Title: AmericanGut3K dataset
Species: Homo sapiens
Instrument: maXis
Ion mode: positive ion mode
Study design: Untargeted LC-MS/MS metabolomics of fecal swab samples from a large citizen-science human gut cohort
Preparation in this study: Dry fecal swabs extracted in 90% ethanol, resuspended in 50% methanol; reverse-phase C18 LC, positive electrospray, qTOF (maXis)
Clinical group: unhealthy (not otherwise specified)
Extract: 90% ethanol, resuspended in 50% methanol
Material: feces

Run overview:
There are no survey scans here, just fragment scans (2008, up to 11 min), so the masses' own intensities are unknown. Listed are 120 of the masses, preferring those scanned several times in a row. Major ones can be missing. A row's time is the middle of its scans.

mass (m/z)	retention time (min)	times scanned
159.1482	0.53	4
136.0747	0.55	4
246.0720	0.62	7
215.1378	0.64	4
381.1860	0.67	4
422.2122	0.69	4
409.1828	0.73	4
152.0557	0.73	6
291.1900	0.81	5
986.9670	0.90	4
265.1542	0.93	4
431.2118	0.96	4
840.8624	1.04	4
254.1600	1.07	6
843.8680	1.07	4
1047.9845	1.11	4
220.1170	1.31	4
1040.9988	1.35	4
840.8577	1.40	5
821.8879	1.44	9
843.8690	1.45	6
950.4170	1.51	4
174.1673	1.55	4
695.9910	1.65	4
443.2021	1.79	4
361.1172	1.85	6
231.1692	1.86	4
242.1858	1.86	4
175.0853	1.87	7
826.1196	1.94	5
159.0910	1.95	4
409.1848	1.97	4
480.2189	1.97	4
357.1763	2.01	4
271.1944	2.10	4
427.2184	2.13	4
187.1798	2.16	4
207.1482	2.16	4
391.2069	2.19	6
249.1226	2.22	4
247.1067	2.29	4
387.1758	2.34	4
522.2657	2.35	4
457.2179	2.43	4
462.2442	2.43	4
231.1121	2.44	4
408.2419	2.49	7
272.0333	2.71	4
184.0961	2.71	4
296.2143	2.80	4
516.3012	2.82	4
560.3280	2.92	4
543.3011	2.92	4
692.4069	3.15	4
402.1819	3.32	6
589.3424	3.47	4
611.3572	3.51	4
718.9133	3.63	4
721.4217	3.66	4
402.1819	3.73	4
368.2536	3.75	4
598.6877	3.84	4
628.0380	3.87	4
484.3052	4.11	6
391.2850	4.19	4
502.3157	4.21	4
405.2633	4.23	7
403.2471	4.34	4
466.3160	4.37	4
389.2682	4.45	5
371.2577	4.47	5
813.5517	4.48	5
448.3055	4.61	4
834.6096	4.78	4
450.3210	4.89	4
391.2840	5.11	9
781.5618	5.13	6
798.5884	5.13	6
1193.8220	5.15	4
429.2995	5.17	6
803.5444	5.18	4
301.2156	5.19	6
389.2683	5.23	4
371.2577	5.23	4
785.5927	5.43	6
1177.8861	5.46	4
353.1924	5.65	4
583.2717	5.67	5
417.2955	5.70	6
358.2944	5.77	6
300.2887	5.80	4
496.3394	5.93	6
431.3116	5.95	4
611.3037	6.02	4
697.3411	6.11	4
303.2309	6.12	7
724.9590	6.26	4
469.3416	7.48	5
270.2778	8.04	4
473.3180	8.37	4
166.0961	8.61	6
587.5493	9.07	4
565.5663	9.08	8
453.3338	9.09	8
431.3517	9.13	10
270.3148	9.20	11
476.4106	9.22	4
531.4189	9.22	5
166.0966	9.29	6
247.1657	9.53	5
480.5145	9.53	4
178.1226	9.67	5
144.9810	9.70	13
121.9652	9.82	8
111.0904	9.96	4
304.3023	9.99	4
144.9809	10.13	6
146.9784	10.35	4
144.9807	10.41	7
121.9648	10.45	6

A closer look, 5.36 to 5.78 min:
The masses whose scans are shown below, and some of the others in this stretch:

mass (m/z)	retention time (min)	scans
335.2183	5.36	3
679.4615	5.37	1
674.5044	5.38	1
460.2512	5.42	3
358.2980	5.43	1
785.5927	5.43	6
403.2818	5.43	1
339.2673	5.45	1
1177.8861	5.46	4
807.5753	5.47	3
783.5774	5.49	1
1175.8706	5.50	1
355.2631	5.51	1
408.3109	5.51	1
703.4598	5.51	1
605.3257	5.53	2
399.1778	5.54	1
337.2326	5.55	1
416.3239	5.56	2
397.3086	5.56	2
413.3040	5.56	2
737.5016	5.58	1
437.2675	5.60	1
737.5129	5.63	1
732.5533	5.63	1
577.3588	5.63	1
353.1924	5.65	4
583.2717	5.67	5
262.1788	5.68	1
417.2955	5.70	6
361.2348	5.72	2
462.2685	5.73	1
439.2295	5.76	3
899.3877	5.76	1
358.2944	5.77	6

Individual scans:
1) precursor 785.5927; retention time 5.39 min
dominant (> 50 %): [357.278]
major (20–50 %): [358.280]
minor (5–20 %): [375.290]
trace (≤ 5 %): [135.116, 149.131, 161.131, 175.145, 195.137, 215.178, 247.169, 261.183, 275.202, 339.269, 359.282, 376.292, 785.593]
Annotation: The ion is C48H81O8+. Estimated probability 1.00. Class: Steroids and steroid derivatives.
Fragment ions:
- 357.278 C24H37O2+
- 375.290 C24H39O3+
- 785.593 C48H81O8+ (precursor)

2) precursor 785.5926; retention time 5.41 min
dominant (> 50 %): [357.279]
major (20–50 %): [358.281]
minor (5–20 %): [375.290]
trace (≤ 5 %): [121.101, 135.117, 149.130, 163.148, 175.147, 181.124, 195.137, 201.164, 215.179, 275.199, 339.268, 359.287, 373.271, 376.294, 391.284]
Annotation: The ion is C48H81O8+. Estimated probability 1.00.
Fragment ions:
- 357.279 C24H37O2+
- 375.290 C24H39O3+

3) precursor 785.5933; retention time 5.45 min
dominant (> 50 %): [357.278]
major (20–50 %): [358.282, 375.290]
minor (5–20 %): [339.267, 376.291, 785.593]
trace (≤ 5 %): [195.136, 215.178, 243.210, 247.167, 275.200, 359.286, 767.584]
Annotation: The ion is C48H81O8+. Estimated probability 1.00.
Fragment ions:
- 339.267 C24H35O+
- 357.278 C24H37O2+
- 375.290 C24H39O3+
- 785.593 C48H81O8+ (precursor)

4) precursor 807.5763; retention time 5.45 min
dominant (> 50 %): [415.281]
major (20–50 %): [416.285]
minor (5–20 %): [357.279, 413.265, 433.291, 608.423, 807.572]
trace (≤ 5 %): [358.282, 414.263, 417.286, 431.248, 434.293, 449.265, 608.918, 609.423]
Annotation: The ion is C48H80NaO8+. Estimated probability 1.00.
Fragment ions:
- 357.279 C24H37O2+
- 807.572 C48H80NaO8+ (precursor)

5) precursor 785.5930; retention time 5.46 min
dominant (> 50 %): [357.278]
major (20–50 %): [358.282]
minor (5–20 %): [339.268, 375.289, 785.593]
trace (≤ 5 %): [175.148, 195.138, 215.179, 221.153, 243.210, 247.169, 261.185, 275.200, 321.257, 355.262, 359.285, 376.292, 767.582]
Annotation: The ion is C48H81O8+. Estimated probability 1.00. Class: Steroids and steroid derivatives.
Fragment ions:
- 339.268 C24H35O+
- 357.278 C24H37O2+
- 375.289 C24H39O3+
- 785.593 C48H81O8+ (precursor)

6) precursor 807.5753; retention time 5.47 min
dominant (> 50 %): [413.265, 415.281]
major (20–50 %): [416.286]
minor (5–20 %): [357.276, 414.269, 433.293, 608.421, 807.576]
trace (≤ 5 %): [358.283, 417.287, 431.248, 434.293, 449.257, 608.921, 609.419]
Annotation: The ion is C48H80NaO8+. Estimated probability 1.00. Class: Steroids and steroid derivatives.

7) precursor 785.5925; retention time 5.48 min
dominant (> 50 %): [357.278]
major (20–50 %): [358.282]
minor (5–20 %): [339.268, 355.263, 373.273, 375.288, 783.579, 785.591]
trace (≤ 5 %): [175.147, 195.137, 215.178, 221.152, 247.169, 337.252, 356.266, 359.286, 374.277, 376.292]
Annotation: The ion is C48H81O8+. Estimated probability 1.00. Class: Steroids and steroid derivatives.
Fragment ions:
- 337.252 C24H33O+
- 339.268 C24H35O+
- 355.263 C24H35O2+
- 357.278 C24H37O2+
- 373.273 C24H37O3+
- 375.288 C24H39O3+
- 785.591 C48H81O8+ (precursor)

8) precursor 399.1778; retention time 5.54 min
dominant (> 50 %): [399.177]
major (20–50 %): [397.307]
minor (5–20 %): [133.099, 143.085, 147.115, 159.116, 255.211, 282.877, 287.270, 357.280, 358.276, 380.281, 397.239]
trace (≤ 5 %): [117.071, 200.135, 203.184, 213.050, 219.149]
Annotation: Ion formula probably C23H27O6+. This scan alone may not settle the call.

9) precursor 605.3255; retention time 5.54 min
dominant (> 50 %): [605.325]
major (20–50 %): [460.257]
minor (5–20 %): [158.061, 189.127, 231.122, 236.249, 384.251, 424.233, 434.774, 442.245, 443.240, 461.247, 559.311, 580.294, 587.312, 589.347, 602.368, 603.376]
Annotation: Mass differences fit H2O to 587.312. Formula candidates: C32H49N2O7S+, score 0.10. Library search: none.

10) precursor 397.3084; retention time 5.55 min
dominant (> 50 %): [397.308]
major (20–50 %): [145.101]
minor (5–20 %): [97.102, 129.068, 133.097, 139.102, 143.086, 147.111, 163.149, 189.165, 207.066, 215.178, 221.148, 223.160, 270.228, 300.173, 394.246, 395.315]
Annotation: Ion formula probably C27H41O2+.

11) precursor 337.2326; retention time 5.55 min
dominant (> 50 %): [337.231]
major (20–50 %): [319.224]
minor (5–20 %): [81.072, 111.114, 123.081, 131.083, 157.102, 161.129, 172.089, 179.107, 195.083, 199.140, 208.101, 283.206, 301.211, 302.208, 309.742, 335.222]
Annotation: Ion formula probably C18H34NaO4+. This scan alone may not settle the call.

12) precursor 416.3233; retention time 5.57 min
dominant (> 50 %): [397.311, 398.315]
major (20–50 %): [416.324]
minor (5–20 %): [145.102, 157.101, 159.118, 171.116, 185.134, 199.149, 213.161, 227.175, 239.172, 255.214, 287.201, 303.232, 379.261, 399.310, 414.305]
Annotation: Small ions: 157.101 C12H13+. Formula: undetermined. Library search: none.

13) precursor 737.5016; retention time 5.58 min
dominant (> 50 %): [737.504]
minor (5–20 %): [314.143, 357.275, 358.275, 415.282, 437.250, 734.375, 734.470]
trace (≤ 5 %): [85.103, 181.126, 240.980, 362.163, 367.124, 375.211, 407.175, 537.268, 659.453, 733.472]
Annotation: Ion formula probably C36H74NaO13+. Another ion of the same compound would help confirm this.

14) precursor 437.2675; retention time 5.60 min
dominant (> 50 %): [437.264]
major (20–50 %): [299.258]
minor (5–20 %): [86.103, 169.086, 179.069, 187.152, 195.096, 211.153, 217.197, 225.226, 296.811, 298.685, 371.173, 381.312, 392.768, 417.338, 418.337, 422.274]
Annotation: Ion formula probably C21H42O7P+. This scan alone may not settle the call.

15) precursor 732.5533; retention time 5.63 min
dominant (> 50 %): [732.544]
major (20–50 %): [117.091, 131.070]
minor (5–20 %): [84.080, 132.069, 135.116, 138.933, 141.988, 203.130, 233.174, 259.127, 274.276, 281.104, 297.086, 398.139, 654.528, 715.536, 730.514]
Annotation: Ion formula probably C36H78NO13+. This scan alone may not settle the call.

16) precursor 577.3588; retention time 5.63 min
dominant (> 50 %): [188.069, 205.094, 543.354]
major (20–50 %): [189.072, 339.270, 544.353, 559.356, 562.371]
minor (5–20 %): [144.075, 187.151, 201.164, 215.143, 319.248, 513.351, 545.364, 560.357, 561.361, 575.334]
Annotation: Ion formula probably C35H49N2O5+.

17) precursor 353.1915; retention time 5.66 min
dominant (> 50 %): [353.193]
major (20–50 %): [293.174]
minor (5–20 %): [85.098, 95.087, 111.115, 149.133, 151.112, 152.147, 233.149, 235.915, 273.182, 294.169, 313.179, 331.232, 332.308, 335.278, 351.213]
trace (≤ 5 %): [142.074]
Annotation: The ion is C17H30NaO6+. This scan alone may not settle the call.

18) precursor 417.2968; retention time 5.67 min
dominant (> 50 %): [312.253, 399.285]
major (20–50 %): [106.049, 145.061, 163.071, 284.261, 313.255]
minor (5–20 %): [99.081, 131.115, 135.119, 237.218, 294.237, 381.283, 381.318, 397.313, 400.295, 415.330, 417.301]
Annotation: C21H41N2O6+; most likely C21H40N2O6 as [M+H]+. No structure assigned. Estimated probability 0.94.
Fragment ions:
- 99.081 C6H11O+
- 106.049 C3H8NO3+
- 145.061 C5H9N2O3+
- 163.071 C5H11N2O4+
- 237.218 C16H29O+ (C5H12N2O5 lost)
- 312.253 C18H34NO3+ (C3H7NO3 lost)
- 399.285 C21H39N2O5+ (H2O lost)
Chance of each structure for C21H40N2O6 [M+H]+:
- CCCCCCCCCCCCCC(O)CC(=O)NCC(=O)NC(CO)C(=O)O (in silico): 0.20
- CC(C)CCCCCCCCCCC(O)CC(=O)NCC(=O)NC(CO)C(=O)O (in silico): 0.04
- something else: 0.76

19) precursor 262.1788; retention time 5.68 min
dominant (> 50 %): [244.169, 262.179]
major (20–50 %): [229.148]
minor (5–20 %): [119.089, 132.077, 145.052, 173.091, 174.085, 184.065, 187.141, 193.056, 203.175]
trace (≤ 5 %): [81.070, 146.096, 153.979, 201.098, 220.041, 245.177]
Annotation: C16H24NO2+; most likely C16H23NO2 as [M+H]+. No structure assigned. This scan alone may not settle the call. Estimated probability 0.80.
Fragment ions:
- 81.070 C6H9+ (C10H15NO2 lost)
- 146.096 C10H12N+ (C6H12O2 lost)
- 244.169 C16H22NO+ (H2O lost)
- 262.179 C16H24NO2+ (precursor)

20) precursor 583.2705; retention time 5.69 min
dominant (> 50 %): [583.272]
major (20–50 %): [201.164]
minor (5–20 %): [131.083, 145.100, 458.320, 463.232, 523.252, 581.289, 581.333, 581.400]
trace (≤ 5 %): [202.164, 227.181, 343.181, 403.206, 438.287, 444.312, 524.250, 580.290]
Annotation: Ion formula probably C27H44NaO12+. This scan alone may not settle the call. Estimated probability 0.81.
Fragment ions:
- 145.100 C11H13+
- 201.164 C15H21+
- 403.206 C21H32NaO6+ (C6H12O6 lost)
- 583.272 C27H44NaO12+ (precursor)

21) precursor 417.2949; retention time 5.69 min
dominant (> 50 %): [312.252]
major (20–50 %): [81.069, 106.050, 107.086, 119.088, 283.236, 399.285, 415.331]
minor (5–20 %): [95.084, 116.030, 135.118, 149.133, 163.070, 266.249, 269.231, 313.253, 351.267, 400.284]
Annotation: C21H41N2O6+; most likely C21H40N2O6 as [M+H]+. No structure assigned. This scan alone may not settle the call. Estimated probability 0.84.
Fragment ions:
- 81.069 C6H9+
- 95.084 C7H11+
- 106.050 C3H8NO3+
- 107.086 C8H11+
- 149.133 C11H17+
- 163.070 C5H11N2O4+
- 266.249 C17H32NO+ (C4H9NO5 lost)
- 283.236 C16H31N2O2+ (C5H10O4 lost)
- 312.252 C18H34NO3+ (C3H7NO3 lost)
- 399.285 C21H39N2O5+ (H2O lost)
Chance of each structure for C21H40N2O6 [M+H]+:
- CCCCCCCCCCCCCC(O)CC(=O)NCC(=O)NC(CO)C(=O)O (in silico): 0.13
- CC(C)CCCCCCCCCCC(O)CC(=O)NCC(=O)NC(CO)C(=O)O (in silico): 0.03
- something else: 0.84

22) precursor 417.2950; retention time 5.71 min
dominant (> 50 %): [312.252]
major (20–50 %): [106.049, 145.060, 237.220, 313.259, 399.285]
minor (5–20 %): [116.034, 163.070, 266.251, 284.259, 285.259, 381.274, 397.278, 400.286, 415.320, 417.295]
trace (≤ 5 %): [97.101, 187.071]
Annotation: C21H41N2O6+; most likely C21H40N2O6 as [M+H]+. No structure assigned. Estimated probability 0.97.
Fragment ions:
- 106.049 C3H8NO3+
- 116.034 C4H6NO3+
- 145.060 C5H9N2O3+
- 163.070 C5H11N2O4+
- 237.220 C16H29O+ (C5H12N2O5 lost)
- 284.259 C17H34NO2+ (C4H7NO4 lost)
- 312.252 C18H34NO3+ (C3H7NO3 lost)
- 381.274 C21H37N2O4+ (2 H2O lost)
- 399.285 C21H39N2O5+ (H2O lost)
- 417.295 C21H41N2O6+ (precursor)
Chance of each structure for C21H40N2O6 [M+H]+:
- CCCCCCCCCCCCCC(O)CC(=O)NCC(=O)NC(CO)C(=O)O (in silico): 0.20
- CC(C)CCCCCCCCCCC(O)CC(=O)NCC(=O)NC(CO)C(=O)O (in silico): 0.04
- something else: 0.76

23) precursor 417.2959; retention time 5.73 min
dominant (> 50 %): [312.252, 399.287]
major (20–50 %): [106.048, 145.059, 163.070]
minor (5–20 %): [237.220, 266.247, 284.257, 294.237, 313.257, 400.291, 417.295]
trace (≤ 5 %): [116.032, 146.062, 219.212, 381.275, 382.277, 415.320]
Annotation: C21H41N2O6+; most likely C21H40N2O6 as [M+H]+. No structure assigned. Estimated probability 0.98.
Fragment ions:
- 106.048 C3H8NO3+
- 145.059 C5H9N2O3+
- 163.070 C5H11N2O4+
- 237.220 C16H29O+ (C5H12N2O5 lost)
- 266.247 C17H32NO+ (C4H9NO5 lost)
- 284.257 C17H34NO2+ (C4H7NO4 lost)
- 312.252 C18H34NO3+ (C3H7NO3 lost)
- 417.295 C21H41N2O6+ (precursor)
Chance of each structure for C21H40N2O6 [M+H]+:
- CCCCCCCCCCCCCC(O)CC(=O)NCC(=O)NC(CO)C(=O)O (in silico): 0.20
- CC(C)CCCCCCCCCCC(O)CC(=O)NCC(=O)NC(CO)C(=O)O (in silico): 0.04
- something else: 0.76

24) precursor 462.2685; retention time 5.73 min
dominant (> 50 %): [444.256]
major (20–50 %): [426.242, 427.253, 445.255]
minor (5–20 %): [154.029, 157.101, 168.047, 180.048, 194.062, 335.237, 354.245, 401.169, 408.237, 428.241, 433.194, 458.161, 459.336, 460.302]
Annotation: Mass differences fit H2O to 444.256, 2 H2O to 426.242, 3 H2O to 408.237. Formula candidates: C26H40NO4S+, score 0.24. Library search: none.

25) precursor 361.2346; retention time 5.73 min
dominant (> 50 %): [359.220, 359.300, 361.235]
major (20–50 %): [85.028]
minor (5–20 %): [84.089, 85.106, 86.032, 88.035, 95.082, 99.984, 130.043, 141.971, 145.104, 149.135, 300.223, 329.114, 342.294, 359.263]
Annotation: Ion formula probably C20H34NaO4+. This scan alone may not settle the call.

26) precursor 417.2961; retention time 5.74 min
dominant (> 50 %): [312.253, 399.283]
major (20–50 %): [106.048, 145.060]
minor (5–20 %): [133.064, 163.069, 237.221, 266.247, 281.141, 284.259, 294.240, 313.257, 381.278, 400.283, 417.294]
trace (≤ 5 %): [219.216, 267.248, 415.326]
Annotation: C21H41N2O6+; most likely C21H40N2O6 as [M+H]+. No structure assigned. Estimated probability 0.96. Class: Carboxylic acids and derivatives.
Fragment ions:
- 106.048 C3H8NO3+
- 133.064 C9H9O+
- 145.060 C5H9N2O3+
- 163.069 C5H11N2O4+
- 237.221 C16H29O+ (C5H12N2O5 lost)
- 266.247 C17H32NO+ (C4H9NO5 lost)
- 284.259 C17H34NO2+ (C4H7NO4 lost)
- 294.240 C18H32NO2+ (C3H9NO4 lost)
- 312.253 C18H34NO3+ (C3H7NO3 lost)
- 399.283 C21H39N2O5+ (H2O lost)
- 417.294 C21H41N2O6+ (precursor)
Chance of each structure for C21H40N2O6 [M+H]+:
- CCCCCCCCCCCCCC(O)CC(=O)NCC(=O)NC(CO)C(=O)O (in silico): 0.20
- CC(C)CCCCCCCCCCC(O)CC(=O)NCC(=O)NC(CO)C(=O)O (in silico): 0.04
- something else: 0.76

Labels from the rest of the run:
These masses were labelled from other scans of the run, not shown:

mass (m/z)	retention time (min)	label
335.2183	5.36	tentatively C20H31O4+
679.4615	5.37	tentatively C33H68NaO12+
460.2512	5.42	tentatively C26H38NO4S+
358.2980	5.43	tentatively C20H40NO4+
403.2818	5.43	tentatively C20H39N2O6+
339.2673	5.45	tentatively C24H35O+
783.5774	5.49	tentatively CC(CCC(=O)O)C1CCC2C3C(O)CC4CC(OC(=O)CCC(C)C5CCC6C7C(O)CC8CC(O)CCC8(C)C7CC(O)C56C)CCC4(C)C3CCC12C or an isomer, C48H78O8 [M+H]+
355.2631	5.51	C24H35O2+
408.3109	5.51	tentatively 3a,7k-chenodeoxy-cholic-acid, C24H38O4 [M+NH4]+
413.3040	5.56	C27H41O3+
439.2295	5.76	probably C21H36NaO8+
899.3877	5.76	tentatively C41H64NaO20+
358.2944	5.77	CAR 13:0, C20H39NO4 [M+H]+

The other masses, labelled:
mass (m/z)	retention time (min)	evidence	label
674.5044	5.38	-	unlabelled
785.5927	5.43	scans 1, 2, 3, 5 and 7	C48H81O8+
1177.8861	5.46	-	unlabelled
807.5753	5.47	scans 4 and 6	C48H80NaO8+
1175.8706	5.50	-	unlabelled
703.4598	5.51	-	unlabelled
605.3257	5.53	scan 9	unlabelled
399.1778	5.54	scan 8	tentatively C23H27O6+
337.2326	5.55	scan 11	tentatively C18H34NaO4+
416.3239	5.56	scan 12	unlabelled
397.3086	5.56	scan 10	tentatively C27H41O2+
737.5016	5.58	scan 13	tentatively C36H74NaO13+
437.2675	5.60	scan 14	tentatively C21H42O7P+
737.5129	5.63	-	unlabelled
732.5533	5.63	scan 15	tentatively C36H78NO13+
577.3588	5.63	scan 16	tentatively C35H49N2O5+
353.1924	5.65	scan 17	probably C17H30NaO6+
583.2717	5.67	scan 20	tentatively C27H44NaO12+
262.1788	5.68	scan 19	probably C16H23NO2 [M+H]+
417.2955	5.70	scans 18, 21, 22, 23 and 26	probably C21H40N2O6 [M+H]+
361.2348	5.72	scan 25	tentatively C20H34NaO4+
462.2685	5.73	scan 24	unlabelled